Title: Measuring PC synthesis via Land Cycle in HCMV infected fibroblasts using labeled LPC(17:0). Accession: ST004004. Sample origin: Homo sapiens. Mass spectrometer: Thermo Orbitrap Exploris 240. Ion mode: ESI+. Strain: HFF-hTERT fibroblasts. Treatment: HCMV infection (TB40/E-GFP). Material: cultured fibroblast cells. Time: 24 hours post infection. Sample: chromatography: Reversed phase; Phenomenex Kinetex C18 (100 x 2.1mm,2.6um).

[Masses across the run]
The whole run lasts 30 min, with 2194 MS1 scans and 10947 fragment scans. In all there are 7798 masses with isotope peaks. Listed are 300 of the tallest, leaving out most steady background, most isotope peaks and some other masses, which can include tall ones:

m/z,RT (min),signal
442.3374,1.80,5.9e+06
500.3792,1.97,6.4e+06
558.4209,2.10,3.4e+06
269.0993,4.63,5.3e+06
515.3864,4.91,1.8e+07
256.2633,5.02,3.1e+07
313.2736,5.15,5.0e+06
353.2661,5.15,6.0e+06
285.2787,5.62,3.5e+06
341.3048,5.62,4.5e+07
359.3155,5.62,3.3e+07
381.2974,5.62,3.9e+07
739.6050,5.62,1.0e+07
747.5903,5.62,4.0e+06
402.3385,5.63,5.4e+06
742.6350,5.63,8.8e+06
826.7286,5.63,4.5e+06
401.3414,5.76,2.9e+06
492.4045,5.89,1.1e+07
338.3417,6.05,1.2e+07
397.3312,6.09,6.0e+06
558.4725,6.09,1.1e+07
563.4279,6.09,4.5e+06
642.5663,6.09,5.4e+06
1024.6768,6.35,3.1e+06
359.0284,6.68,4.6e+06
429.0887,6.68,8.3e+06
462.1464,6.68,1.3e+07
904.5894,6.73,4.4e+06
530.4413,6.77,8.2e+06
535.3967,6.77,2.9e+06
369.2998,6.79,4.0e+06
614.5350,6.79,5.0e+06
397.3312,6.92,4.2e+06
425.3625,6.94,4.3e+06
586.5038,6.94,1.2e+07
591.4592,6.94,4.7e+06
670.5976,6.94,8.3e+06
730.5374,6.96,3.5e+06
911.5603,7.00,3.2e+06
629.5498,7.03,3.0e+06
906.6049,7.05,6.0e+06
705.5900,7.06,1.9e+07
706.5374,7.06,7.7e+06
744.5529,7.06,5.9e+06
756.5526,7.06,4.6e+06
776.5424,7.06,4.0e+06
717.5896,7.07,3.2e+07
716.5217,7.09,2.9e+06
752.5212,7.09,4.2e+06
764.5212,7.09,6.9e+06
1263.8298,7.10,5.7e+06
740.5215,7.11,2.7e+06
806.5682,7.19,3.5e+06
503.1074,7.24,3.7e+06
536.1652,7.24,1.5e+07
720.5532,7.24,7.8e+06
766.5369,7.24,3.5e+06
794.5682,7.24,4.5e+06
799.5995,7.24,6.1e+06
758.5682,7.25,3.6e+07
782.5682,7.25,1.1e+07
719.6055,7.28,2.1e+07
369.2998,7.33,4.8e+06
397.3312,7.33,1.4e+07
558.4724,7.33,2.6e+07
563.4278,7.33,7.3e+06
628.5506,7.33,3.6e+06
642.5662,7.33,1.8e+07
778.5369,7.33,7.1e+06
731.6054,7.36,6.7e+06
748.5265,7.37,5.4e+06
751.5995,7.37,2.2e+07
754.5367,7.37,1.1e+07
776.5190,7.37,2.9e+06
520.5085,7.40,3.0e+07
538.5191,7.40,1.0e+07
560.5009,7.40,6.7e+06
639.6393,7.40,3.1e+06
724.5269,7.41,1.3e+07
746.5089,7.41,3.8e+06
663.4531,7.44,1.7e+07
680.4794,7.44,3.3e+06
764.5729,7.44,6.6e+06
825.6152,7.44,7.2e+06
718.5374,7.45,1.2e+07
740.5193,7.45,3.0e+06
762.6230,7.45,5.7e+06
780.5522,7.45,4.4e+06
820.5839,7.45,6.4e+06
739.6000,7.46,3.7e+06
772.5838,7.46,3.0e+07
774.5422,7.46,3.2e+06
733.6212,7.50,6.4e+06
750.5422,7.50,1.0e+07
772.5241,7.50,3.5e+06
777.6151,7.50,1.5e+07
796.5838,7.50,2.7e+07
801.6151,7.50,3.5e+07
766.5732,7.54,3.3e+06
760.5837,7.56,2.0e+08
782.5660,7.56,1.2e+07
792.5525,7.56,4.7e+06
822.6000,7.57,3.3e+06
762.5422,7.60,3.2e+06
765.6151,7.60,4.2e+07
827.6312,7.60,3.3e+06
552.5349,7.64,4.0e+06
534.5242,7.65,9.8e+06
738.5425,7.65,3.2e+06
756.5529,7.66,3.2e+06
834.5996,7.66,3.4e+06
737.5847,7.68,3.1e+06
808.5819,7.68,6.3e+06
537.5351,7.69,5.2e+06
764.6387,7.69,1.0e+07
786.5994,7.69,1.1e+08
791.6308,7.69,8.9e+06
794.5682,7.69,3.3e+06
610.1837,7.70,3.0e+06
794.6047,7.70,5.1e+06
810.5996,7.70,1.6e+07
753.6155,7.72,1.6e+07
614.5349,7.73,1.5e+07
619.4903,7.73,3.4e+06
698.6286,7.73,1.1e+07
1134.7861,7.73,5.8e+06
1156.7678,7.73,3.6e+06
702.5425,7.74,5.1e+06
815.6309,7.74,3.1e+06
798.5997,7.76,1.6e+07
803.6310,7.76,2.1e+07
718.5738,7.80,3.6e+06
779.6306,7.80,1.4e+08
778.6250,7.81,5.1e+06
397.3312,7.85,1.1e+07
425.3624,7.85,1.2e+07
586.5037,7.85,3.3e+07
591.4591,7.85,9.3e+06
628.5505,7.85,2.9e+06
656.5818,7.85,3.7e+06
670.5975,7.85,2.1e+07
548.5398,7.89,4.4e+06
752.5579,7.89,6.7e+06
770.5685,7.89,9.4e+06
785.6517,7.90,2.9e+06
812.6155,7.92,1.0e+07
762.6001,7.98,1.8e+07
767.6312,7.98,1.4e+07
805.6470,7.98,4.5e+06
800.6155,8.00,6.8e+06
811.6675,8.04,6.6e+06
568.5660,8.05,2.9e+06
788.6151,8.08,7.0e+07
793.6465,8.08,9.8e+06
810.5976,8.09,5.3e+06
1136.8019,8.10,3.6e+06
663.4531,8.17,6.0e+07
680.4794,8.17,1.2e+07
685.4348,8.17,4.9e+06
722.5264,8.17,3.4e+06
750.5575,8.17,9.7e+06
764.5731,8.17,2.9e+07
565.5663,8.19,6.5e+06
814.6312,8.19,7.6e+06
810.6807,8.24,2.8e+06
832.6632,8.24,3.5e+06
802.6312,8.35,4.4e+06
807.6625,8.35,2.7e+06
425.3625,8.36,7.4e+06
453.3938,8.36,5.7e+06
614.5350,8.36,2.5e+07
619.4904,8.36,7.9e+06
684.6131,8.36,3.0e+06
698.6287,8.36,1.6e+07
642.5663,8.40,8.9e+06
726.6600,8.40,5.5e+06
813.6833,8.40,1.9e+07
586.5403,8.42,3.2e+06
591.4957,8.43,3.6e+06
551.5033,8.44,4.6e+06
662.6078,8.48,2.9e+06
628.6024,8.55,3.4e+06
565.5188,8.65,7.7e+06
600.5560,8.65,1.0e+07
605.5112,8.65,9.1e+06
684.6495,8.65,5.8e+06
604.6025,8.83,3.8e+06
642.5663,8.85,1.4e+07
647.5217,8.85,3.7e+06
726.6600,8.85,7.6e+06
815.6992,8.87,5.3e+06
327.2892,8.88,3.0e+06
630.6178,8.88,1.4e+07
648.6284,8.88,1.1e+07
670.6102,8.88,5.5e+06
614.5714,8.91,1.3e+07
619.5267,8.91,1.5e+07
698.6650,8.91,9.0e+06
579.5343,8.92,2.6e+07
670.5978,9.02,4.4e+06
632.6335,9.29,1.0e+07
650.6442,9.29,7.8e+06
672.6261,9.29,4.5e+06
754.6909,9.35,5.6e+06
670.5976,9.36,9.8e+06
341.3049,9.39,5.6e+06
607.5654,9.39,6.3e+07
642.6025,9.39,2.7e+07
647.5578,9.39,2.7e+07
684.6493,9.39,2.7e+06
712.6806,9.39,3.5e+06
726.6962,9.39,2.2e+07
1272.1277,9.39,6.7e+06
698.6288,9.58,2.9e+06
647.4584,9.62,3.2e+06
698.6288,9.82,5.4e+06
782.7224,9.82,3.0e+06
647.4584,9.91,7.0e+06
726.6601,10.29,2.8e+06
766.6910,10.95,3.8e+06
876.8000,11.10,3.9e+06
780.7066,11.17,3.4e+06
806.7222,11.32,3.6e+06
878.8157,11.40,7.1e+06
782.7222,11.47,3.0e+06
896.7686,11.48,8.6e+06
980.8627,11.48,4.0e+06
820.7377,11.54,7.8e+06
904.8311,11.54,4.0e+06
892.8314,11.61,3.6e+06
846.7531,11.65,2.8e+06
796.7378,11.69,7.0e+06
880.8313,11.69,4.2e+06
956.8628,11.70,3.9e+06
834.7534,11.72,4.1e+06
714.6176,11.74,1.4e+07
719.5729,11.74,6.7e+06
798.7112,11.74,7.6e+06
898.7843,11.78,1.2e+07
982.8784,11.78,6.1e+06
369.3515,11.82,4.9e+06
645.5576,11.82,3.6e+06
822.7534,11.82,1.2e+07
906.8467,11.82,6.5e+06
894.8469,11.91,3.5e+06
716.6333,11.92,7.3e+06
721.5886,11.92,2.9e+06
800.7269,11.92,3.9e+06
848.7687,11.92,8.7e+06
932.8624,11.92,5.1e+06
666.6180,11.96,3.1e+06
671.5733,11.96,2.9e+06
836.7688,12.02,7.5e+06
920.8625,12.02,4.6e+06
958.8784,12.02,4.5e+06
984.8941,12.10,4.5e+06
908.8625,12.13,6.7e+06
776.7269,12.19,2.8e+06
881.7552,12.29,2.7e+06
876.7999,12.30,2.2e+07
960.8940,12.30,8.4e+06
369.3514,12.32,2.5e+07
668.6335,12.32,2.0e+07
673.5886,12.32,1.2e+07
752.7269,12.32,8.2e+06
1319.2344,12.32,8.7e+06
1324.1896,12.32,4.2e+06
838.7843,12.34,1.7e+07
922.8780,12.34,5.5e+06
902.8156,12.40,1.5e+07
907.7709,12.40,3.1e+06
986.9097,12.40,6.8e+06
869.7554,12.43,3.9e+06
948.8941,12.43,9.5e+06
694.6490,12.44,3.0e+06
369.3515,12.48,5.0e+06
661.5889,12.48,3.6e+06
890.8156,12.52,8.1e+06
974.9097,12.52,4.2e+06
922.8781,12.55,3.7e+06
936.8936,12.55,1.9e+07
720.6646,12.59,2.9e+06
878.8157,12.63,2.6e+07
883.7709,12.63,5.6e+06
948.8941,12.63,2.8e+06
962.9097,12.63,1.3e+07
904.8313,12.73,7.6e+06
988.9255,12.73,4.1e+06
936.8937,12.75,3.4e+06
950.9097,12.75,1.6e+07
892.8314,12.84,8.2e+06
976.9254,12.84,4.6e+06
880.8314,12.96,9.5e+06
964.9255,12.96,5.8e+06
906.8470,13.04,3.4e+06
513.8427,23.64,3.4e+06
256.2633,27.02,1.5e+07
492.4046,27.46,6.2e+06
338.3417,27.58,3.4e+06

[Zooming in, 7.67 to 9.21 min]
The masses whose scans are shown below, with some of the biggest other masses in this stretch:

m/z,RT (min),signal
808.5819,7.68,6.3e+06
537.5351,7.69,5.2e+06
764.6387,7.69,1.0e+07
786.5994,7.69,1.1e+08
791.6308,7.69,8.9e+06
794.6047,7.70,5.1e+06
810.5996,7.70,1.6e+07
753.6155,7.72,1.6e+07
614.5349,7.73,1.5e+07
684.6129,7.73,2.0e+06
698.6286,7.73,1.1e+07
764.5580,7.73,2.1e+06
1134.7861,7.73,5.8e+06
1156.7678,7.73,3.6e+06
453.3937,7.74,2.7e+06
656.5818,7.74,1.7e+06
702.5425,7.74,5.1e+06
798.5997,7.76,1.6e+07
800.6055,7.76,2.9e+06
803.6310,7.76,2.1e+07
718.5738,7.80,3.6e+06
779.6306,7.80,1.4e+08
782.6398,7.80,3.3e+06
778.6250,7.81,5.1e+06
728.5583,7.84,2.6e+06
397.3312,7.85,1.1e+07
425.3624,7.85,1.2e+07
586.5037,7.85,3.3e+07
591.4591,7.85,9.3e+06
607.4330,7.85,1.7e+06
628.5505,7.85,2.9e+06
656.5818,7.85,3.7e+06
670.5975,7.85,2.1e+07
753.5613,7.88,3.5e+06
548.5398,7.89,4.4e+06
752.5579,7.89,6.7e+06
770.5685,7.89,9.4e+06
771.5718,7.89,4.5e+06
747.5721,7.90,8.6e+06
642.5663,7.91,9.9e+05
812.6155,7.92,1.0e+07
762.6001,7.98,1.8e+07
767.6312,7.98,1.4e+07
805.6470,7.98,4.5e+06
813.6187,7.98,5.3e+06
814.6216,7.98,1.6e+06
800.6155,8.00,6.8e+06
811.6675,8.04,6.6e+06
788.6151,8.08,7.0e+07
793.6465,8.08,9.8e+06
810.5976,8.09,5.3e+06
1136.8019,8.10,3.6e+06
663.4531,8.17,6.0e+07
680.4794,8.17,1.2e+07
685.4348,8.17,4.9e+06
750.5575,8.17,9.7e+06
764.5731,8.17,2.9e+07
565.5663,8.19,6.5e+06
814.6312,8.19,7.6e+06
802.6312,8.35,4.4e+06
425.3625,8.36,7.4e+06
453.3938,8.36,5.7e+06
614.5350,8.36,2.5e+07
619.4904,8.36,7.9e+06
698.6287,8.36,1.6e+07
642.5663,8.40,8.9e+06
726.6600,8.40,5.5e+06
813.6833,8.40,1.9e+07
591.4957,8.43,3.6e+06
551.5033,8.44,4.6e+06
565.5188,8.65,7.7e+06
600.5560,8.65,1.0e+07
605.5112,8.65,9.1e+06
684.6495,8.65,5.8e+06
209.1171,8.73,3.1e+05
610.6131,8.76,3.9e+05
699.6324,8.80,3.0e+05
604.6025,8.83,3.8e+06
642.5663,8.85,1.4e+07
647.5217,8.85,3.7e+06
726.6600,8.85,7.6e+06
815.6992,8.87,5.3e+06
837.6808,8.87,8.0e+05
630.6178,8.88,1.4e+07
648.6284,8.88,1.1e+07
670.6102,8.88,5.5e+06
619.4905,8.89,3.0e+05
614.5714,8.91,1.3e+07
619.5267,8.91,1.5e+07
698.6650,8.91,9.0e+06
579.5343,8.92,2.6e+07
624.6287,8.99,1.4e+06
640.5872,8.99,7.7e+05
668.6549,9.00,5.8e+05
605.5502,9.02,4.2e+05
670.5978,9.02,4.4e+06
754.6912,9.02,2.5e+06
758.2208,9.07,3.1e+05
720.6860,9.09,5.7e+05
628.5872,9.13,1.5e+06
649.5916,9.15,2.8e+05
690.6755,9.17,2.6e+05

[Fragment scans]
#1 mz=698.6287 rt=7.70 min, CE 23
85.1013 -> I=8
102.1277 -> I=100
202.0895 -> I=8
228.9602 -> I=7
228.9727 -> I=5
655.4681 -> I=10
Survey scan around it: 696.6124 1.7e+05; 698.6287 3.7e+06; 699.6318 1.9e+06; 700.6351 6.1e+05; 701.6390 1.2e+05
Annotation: Tentative composition C42H84NO6+. This scan alone may not settle the call.
Peak assignments:
  102.1277 C6H16N+
  85.1013 C6H13+

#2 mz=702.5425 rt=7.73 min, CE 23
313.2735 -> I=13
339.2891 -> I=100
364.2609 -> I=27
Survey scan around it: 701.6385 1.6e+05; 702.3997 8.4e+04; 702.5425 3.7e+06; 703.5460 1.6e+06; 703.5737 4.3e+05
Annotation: Ion C39H77NO7P+, likely [M+H]+ of C39H76NO7P; structure open. Class: Glycerophospholipids.
Peak assignments:
  364.2609 C18H39NO4P+
  339.2891 C21H39O3+
  313.2735 C19H37O3+

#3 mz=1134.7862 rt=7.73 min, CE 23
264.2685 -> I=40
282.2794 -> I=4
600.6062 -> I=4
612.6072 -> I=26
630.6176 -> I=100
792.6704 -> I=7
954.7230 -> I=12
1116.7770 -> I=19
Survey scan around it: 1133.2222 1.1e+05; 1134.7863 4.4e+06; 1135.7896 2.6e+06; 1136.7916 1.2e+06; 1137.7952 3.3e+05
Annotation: Ion C60H112NO18+, likely [M+H]+ of C60H111NO18; structure open. Class: Sphingolipids.
Peak assignments:
  1116.7770 C60H110NO17+
  954.7230 C54H100NO12+
  792.6704 C48H90NO7+
  630.6176 C42H80NO2+
  282.2794 C18H36NO+
  264.2685 C18H34N+

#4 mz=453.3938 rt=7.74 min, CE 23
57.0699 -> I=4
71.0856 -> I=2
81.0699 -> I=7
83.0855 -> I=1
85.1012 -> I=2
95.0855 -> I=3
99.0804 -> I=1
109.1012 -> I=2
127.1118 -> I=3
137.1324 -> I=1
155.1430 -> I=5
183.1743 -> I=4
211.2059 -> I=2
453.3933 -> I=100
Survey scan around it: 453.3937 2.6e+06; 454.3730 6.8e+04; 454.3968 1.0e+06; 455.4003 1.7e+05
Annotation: Tentative composition C28H53O4+.
Peak assignments:
  453.3933 C28H53O4+ (precursor)
  211.2059 C14H27O+
  183.1743 C12H23O+
  155.1430 C10H19O+
  137.1324 C10H17+
  127.1118 C8H15O+
  109.1012 C8H13+
  99.0804 C6H11O+
  95.0855 C7H11+
  85.1012 C6H13+
  83.0855 C6H11+
  81.0699 C6H9+
  71.0856 C5H11+
  57.0699 C4H9+

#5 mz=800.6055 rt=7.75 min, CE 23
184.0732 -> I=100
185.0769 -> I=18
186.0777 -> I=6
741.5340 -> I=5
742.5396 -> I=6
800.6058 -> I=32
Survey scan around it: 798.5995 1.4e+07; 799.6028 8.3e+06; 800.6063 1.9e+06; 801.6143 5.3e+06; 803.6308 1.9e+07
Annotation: Tentative composition C45H85NO8P+.

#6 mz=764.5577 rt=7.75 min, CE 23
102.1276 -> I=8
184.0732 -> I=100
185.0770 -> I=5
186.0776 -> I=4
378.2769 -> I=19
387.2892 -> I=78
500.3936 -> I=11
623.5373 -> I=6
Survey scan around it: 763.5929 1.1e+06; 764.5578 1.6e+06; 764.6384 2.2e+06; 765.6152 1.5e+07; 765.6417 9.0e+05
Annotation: The ion is C44H79NO7P+. Class: Glycerophospholipids.
Peak assignments:
  387.2892 C25H39O3+
  378.2769 C19H41NO4P+
  184.0732 C5H15NO4P+
  102.1276 C6H16N+

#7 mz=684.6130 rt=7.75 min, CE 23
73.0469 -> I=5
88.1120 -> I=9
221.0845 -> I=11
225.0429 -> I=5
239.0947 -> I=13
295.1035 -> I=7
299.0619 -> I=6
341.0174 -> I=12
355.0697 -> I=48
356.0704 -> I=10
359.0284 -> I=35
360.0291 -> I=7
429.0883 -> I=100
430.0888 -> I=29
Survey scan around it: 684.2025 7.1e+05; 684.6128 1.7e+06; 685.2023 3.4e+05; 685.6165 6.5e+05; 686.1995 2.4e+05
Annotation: Likely siloxane background ion.

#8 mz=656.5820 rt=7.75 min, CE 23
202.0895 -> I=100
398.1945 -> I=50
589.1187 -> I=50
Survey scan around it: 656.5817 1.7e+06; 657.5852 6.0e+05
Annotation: Tentative composition C39H78NO6+. This scan alone may not settle the call. Much of the strong signal is not assigned to this ion.

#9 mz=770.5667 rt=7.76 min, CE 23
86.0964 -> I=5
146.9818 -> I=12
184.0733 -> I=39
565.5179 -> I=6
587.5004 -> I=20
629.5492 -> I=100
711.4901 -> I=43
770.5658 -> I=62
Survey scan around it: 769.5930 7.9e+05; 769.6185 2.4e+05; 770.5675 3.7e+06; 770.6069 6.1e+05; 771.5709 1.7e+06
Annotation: Tentative composition C43H81NO8P+. Class: Glycerophospholipids.
Peak assignments:
  770.5658 C43H81NO8P+ (precursor)
  629.5492 C41H73O4+
  565.5179 C36H69O4+
  184.0733 C5H15NO4P+
  86.0964 C5H12N+

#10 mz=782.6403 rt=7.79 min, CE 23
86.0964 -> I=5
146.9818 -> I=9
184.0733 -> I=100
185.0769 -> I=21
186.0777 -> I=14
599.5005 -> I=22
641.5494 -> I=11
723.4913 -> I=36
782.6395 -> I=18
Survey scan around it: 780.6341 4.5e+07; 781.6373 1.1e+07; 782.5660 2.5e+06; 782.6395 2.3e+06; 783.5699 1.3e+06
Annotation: Tentative composition C46H89NO6P+. Another ion of the same compound would help confirm this. The spectrum may be mixed.
Peak assignments:
  782.6395 C46H89NO6P+ (precursor)
  184.0733 C5H15NO4P+
  86.0964 C5H12N+

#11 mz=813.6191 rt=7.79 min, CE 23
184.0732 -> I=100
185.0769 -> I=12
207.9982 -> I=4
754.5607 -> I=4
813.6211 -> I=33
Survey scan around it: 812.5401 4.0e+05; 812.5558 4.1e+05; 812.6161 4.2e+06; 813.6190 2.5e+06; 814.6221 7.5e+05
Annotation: Lipid PC 38:3 (C46H86NO8P, [M+H]+); chains and positions are not fixed. What was isolated is the M+1 isotope of that ion.

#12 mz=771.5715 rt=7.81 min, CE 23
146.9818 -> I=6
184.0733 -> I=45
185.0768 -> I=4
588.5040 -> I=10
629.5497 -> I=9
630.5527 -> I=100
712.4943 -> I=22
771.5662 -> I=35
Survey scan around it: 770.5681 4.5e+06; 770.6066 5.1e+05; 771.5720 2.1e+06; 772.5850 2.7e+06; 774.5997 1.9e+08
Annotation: The ion is C43H81NO8P+. What was isolated is the M+1 isotope of that ion.

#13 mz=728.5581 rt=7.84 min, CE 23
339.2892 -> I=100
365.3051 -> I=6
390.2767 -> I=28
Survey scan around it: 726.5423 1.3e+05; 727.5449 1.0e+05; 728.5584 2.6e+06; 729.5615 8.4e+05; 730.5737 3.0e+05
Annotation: A weak lead: PE O-36:3, C41H78NO7P, [M+H]+.
Peak assignments:
  390.2767 C20H41NO4P+
  365.3051 C23H41O3+
  339.2892 C21H39O3+

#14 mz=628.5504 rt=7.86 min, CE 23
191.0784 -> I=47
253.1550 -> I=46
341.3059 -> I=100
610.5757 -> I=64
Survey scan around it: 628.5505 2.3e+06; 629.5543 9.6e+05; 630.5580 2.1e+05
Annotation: Tentative composition C37H74NO6+.
Peak assignments:
  341.3059 C21H41O3+

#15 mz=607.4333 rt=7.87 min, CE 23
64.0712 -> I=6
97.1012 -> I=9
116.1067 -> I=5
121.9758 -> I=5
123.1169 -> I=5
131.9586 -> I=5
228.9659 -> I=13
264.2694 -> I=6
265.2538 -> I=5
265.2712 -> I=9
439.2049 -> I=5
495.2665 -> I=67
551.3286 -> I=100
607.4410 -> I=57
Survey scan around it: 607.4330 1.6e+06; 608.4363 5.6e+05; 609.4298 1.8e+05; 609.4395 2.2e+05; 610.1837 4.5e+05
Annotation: Tentative composition C34H64KO6+. Another ion of the same compound would help confirm this.

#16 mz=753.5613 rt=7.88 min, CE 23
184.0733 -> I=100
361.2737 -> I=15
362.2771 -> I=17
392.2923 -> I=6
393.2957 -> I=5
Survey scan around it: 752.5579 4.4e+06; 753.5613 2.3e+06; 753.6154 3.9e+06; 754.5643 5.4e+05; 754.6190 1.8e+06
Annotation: The ion is C43H79NO7P+. Class: Glycerophospholipids. What was isolated is the M+1 isotope of that ion. The spectrum may be mixed.

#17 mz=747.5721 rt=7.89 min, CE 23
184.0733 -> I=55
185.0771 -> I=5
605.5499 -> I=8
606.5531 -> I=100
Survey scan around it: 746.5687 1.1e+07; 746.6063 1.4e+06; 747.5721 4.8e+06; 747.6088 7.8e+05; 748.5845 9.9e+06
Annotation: The ion is C41H81NO8P+. What was isolated is the M+1 isotope of that ion.

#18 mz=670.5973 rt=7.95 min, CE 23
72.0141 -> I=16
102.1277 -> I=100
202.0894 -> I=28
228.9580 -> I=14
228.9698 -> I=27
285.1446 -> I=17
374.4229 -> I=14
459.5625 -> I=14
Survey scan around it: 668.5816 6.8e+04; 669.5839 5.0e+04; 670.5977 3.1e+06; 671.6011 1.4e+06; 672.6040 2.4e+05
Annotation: Tentative composition C40H80NO6+. This scan alone may not settle the call.

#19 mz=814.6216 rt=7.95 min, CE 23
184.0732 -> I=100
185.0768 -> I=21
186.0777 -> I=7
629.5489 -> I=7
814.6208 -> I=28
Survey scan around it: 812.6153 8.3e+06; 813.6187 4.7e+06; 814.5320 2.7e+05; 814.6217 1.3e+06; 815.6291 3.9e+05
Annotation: Lipid PC 38:3 (C46H86NO8P, [M+H]+); chains and positions are not fixed. What was isolated is the M+2 isotope of that ion.

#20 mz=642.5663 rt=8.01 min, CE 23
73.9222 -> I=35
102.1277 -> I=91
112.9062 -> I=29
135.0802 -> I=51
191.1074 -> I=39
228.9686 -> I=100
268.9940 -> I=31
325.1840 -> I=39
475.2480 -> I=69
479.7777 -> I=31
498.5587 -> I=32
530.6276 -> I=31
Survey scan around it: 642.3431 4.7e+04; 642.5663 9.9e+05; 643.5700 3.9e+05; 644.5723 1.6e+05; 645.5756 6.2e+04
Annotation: Tentative composition C38H76NO6+. This scan alone may not settle the call.

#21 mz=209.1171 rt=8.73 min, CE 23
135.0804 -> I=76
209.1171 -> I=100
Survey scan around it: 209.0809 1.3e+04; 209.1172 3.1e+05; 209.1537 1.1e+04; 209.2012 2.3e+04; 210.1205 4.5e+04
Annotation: Ion C12H17O3+, likely [M+H]+ of C12H16O3; structure open.
Peak assignments:
  209.1171 C12H17O3+ (precursor)
  135.0804 C9H11O+

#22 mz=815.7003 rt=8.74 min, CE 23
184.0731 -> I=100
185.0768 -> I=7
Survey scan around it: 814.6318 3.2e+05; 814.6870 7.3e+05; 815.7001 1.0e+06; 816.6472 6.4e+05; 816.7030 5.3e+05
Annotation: Lipid SM 42:1;O2 (C47H95N2O6P, [M+H]+); chains and positions are not fixed.
Peak assignments:
  184.0731 C5H15NO4P+

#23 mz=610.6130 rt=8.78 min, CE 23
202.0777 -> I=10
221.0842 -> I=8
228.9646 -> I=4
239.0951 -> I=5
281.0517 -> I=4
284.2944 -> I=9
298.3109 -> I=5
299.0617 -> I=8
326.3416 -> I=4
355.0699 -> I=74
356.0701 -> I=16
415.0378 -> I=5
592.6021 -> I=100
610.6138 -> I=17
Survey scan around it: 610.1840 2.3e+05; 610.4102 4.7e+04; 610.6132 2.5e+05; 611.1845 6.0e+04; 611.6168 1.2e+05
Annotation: A weak lead: Cer 39:0;O2, C39H79NO3, [M+H]+. The spectrum may be mixed.

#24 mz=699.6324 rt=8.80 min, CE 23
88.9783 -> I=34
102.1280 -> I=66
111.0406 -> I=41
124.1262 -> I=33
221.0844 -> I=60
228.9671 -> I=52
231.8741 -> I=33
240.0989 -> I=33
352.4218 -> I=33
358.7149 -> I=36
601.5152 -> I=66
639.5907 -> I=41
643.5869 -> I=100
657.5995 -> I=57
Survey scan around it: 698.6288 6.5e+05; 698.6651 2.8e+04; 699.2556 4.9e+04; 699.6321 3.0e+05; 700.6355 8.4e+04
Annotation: Likely inorganic or metal-containing ion.

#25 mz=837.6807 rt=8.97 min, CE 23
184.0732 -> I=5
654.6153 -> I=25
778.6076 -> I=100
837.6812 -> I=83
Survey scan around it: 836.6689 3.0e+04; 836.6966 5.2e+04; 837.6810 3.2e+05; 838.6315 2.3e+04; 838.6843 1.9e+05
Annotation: This mass peaks at the same time as that of scan 22, and together they fit one molecule, C47H95N2O6P, as [M+H]+ there and [M+Na]+ here. So this ion is probably C47H95N2NaO6P+.
Peak assignments:
  837.6812 C47H95N2NaO6P+ (precursor)
  778.6076 C44H86NNaO6P+
  654.6153 C42H81NNaO2+

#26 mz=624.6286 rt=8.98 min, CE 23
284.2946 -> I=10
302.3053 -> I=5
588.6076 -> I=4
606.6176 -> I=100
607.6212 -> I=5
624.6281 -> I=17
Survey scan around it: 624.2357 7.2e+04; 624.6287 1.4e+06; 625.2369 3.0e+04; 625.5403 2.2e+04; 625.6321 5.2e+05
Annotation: Lipid Cer 40:0;O2 (C40H81NO3, [M+H]+), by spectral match. Sum composition; the individual chains are not resolved. Class: ceramide.
Peak assignments:
  624.6281 C40H82NO3+ (precursor)
  606.6176 C40H80NO2+
  588.6076 C40H78NO+
  302.3053 C18H40NO2+
  284.2946 C18H38NO+

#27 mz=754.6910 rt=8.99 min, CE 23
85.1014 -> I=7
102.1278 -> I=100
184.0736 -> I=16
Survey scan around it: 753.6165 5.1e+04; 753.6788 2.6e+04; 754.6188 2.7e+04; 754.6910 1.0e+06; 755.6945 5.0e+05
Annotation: The ion is C46H92NO6+.
Peak assignments:
  85.1014 C6H13+

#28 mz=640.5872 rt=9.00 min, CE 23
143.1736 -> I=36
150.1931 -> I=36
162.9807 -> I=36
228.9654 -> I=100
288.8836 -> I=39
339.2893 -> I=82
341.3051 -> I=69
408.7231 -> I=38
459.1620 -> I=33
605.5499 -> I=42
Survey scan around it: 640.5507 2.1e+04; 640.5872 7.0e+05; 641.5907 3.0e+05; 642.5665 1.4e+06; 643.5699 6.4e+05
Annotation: Fragments are those of a diacylglycerol. Mass fits DG 18:0_18:1, C39H74O5, as [M+NH4]+.
Peak assignments:
  605.5499 C39H73O4+
  341.3051 C21H41O3+
  339.2893 C21H39O3+

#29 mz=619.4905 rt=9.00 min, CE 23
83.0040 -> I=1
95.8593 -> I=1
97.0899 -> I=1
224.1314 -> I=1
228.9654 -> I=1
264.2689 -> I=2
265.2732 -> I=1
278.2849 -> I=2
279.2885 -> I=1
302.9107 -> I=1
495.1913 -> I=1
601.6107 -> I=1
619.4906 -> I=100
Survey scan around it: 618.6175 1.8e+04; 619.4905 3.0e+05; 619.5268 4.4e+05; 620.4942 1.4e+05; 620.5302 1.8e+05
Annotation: Tentative composition C36H68NaO6+. Another ion of the same compound would help confirm this. The spectrum may be mixed.

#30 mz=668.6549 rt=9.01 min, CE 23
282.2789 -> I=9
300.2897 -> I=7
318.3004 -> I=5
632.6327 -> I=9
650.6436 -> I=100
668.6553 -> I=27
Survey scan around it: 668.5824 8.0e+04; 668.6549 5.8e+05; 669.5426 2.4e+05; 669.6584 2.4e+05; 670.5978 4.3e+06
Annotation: A weak lead: Cer 42:0;O3, C42H85NO4, [M+H]+.
Peak assignments:
  668.6553 C42H86NO4+ (precursor)
  650.6436 C42H84NO3+
  632.6327 C42H82NO2+
  318.3004 C18H40NO3+
  300.2897 C18H38NO2+
  282.2789 C18H36NO+

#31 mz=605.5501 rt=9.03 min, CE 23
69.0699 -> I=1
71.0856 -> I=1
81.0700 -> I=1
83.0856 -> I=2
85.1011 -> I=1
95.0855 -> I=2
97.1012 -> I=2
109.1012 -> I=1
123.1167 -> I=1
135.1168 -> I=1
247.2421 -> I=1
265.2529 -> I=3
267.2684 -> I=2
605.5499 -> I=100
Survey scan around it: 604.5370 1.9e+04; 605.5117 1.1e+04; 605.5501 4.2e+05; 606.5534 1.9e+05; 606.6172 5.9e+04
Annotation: The ion is C39H73O4+. Class: Glycerolipids.
Peak assignments:
  605.5499 C39H73O4+ (precursor)
  267.2684 C18H35O+
  265.2529 C18H33O+
  247.2421 C18H31+
  135.1168 C10H15+
  123.1167 C9H15+
  109.1012 C8H13+
  97.1012 C7H13+
  95.0855 C7H11+
  85.1011 C6H13+
  83.0856 C6H11+
  81.0700 C6H9+
  71.0856 C5H11+
  69.0699 C5H9+

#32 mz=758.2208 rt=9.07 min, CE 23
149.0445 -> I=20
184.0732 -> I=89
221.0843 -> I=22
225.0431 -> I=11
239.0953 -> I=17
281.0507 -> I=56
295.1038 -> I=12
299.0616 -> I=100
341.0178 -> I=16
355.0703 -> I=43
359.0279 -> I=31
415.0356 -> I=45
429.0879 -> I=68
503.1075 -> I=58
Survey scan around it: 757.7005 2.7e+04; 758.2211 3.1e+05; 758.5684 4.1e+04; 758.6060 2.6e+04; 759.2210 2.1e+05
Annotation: No formula scored well. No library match.

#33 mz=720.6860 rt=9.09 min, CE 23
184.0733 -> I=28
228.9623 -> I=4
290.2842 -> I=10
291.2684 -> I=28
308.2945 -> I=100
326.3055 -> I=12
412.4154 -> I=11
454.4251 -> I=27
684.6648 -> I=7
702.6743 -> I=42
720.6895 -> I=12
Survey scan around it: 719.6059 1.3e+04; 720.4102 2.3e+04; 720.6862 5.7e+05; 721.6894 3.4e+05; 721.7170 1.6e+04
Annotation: Ion C46H90NO4+, likely [M+H-H2O]+ of C46H91NO5; structure open.
Peak assignments:
  720.6895 C46H90NO4+ (precursor)
  702.6743 C46H88NO3+
  684.6648 C46H86NO2+
  454.4251 C28H56NO3+
  412.4154 C26H54NO2+
  326.3055 C20H40NO2+
  308.2945 C20H38NO+
  291.2684 C20H35O+
  290.2842 C20H36N+

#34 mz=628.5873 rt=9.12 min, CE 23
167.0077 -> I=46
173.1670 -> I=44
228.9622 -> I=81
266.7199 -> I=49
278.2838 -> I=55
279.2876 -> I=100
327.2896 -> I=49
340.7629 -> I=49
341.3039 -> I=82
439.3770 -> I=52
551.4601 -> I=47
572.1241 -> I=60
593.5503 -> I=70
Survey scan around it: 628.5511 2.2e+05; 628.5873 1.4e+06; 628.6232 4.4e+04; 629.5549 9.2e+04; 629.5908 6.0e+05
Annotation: Tentative composition C38H78NO5+. Much of the strong signal is not assigned to this ion.

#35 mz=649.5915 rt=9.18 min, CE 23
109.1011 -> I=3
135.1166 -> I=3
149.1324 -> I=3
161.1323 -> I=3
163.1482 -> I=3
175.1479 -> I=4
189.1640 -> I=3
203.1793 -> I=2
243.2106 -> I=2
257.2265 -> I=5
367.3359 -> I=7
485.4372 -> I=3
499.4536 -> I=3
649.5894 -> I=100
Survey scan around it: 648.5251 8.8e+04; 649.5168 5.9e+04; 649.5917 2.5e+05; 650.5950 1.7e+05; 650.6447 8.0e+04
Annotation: Tentative composition C45H77O2+.
Possible structures for C45H76O2 [M+H]+ (probability):
  SE 27:2/18:1, CCCCCCCCC=CCCCCCCCC(=O)OC1CCC2(C)C(=CCC3C2CCC2(C)C(C(C)CCC=C(C)C)CCC32)C1 0.23
  none of these 0.77
Peak assignments:
  649.5894 C45H77O2+ (precursor)
  367.3359 C27H43+
  257.2265 C19H29+
  243.2106 C18H27+
  203.1793 C15H23+
  189.1640 C14H21+
  175.1479 C13H19+
  163.1482 C12H19+
  161.1323 C12H17+
  149.1324 C11H17+
  135.1166 C10H15+
  109.1011 C8H13+

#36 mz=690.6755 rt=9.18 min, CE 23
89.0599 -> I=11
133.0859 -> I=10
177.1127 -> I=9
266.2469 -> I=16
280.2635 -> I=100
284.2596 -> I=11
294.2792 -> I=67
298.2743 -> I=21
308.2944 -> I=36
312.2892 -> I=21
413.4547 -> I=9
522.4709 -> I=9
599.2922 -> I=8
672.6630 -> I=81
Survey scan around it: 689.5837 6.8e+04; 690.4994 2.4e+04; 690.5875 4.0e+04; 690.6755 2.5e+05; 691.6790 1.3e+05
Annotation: A weak lead: Cer 45:2;O2, C45H87NO3, [M+H]+.
Peak assignments:
  672.6630 C45H86NO2+
  312.2892 C19H38NO2+
  308.2944 C20H38NO+
  298.2743 C18H36NO2+
  294.2792 C19H36NO+
  280.2635 C18H34NO+
  266.2469 C17H32NO+

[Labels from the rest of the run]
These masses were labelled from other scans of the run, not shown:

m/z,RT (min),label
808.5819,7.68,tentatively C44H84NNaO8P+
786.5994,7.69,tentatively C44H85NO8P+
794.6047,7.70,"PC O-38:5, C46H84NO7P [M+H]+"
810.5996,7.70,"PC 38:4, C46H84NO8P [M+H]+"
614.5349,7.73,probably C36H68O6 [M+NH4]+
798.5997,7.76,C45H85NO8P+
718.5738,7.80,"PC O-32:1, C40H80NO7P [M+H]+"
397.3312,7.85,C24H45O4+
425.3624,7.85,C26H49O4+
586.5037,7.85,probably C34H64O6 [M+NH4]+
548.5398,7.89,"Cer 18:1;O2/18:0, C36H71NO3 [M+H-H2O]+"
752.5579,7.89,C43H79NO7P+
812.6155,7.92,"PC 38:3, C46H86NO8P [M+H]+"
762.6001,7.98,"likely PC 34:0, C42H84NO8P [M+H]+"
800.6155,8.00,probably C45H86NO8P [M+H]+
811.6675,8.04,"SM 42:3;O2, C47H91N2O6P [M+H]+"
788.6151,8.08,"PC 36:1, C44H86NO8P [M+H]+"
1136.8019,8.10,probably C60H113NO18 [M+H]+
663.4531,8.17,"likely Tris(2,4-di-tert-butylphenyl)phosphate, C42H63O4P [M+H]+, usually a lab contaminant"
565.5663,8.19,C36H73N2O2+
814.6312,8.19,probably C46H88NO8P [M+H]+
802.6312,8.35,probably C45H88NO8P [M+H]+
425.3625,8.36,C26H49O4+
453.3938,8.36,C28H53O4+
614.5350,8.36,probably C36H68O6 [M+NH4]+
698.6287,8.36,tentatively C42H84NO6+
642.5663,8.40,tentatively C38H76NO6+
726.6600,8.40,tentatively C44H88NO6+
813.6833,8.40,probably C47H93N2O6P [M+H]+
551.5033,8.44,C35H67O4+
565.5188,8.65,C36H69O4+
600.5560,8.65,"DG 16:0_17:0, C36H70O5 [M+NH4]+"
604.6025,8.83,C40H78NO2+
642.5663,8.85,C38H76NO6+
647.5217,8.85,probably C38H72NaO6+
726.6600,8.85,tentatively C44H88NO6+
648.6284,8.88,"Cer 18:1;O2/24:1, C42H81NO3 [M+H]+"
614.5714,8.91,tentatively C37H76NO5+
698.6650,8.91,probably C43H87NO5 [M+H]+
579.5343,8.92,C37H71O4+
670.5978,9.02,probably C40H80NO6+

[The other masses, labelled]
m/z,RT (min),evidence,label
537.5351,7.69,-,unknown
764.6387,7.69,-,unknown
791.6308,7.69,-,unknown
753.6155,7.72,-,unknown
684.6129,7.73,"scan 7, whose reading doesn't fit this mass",unknown
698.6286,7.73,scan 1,tentatively C42H84NO6+
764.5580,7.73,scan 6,C44H79NO7P+
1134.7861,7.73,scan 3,probably C60H111NO18 [M+H]+
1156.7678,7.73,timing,probably [M+Na]+ of the molecule that gives 1134.7861 (C60H111NO18)
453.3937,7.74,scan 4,tentatively C28H53O4+
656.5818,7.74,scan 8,tentatively C39H78NO6+ (the spectrum may be mixed)
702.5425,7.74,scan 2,probably C39H76NO7P [M+H]+
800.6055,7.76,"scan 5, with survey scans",probably an isotope peak of 798.5997
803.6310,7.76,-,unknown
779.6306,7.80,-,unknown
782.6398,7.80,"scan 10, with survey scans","probably an isotope peak of 779.6306, and not the ion that its scan alone suggests"
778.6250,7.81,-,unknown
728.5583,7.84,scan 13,"tentatively PE O-36:3, C41H78NO7P [M+H]+"
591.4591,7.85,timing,probably [M+Na]+ of the molecule that gives 586.5037 (C34H64O6)
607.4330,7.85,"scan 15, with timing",probably [M+K]+ of the molecule that gives 586.5037 (C34H64O6)
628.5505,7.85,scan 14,tentatively C37H74NO6+
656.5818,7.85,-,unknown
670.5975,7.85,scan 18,tentatively C40H80NO6+
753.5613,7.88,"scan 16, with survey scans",probably an isotope peak of 752.5579
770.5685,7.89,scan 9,tentatively C43H81NO8P+
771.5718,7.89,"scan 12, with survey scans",probably an isotope peak of 770.5685
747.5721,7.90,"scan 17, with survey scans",probably an isotope peak of 746.5687
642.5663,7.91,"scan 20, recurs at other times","tentatively C38H76NO6+ (perhaps background, or a peak's tail)"
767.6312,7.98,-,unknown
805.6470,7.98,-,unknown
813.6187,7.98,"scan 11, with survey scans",probably an isotope peak of 812.6155
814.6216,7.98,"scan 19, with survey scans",probably an isotope peak of 812.6155
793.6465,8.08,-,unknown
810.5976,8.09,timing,probably [M+Na]+ of the molecule that gives 788.6151 (PC 36:1)
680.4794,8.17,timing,"probably [M+NH4]+ of the molecule that gives 663.4531 (likely Tris(2,4-di-tert-butylphenyl)phosphate), usually a lab contaminant"
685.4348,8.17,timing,"probably [M+Na]+ of the molecule that gives 663.4531 (likely Tris(2,4-di-tert-butylphenyl)phosphate), usually a lab contaminant"
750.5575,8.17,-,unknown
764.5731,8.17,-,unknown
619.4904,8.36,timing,probably [M+Na]+ of the molecule that gives 614.5350 (C36H68O6)
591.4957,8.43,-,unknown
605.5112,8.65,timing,probably [M+Na]+ of the molecule that gives 600.5560 (DG 16:0_17:0)
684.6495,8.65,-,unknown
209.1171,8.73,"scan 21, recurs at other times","probably C12H16O3 [M+H]+ (perhaps background, or a peak's tail)"
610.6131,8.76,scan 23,"tentatively Cer 39:0;O2, C39H79NO3 [M+H]+ (the spectrum may be mixed)"
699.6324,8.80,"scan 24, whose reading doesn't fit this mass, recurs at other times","unknown (perhaps background, or a peak's tail)"
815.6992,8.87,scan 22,"SM 42:1;O2, C47H95N2O6P [M+H]+"
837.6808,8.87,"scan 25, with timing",probably [M+Na]+ of the molecule that gives 815.6992 (SM 42:1;O2)
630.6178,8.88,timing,probably [M+H-H2O]+ of the molecule that gives 648.6284 (Cer 18:1;O2/24:1)
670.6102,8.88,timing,probably [M+Na]+ of the molecule that gives 648.6284 (Cer 18:1;O2/24:1)
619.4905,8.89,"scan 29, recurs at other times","tentatively C36H68NaO6+ (the spectrum may be mixed) (perhaps background, or a peak's tail)"
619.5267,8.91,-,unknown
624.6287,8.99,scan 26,"putatively Cer 40:0;O2, C40H81NO3 [M+H]+"
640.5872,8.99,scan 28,"DG 18:0_18:1, C39H74O5 [M+NH4]+"
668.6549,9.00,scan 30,"tentatively Cer 42:0;O3, C42H85NO4 [M+H]+"
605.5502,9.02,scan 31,C39H73O4+
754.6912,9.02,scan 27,C46H92NO6+
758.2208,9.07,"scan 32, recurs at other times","unknown (perhaps background, or a peak's tail)"
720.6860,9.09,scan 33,probably C46H91NO5 [M+H-H2O]+
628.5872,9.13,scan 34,tentatively C38H78NO5+ (the spectrum may be mixed)
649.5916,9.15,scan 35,tentatively C45H77O2+
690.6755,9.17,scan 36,"tentatively Cer 45:2;O2, C45H87NO3 [M+H]+"

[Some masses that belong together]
- At 7.73 min, 2 masses probably come from one molecule, C60H111NO18: 1134.7861 [M+H]+ and 1156.7678 [M+Na]+.
- At 7.85 min, 3 masses probably come from one molecule, C34H64O6: 586.5037 [M+NH4]+, 591.4591 [M+Na]+ and 607.4330 [M+K]+.
- At 8.08 min, 2 masses probably come from one molecule, PC 36:1 (C44H86NO8P): 788.6151 [M+H]+ and 810.5976 [M+Na]+.
- At 8.17 min, 3 masses probably come from one molecule, likely Tris(2,4-di-tert-butylphenyl)phosphate (C42H63O4P), usually a lab contaminant: 663.4531 [M+H]+, 685.4348 [M+Na]+ and 680.4794 [M+NH4]+.
- At 8.36 min, 2 masses probably come from one molecule, C36H68O6: 614.5350 [M+NH4]+ and 619.4904 [M+Na]+.
- At 8.65 min, 2 masses probably come from one molecule, DG 16:0_17:0 (C36H70O5): 600.5560 [M+NH4]+ and 605.5112 [M+Na]+.
- At 8.87 min, 2 masses probably come from one molecule, SM 42:1;O2 (C47H95N2O6P): 815.6992 [M+H]+ and 837.6808 [M+Na]+.
- At 8.88 min, 3 masses probably come from one molecule, Cer 18:1;O2/24:1 (C42H81NO3): 648.6284 [M+H]+, 670.6102 [M+Na]+ and 630.6178 [M+H-H2O]+.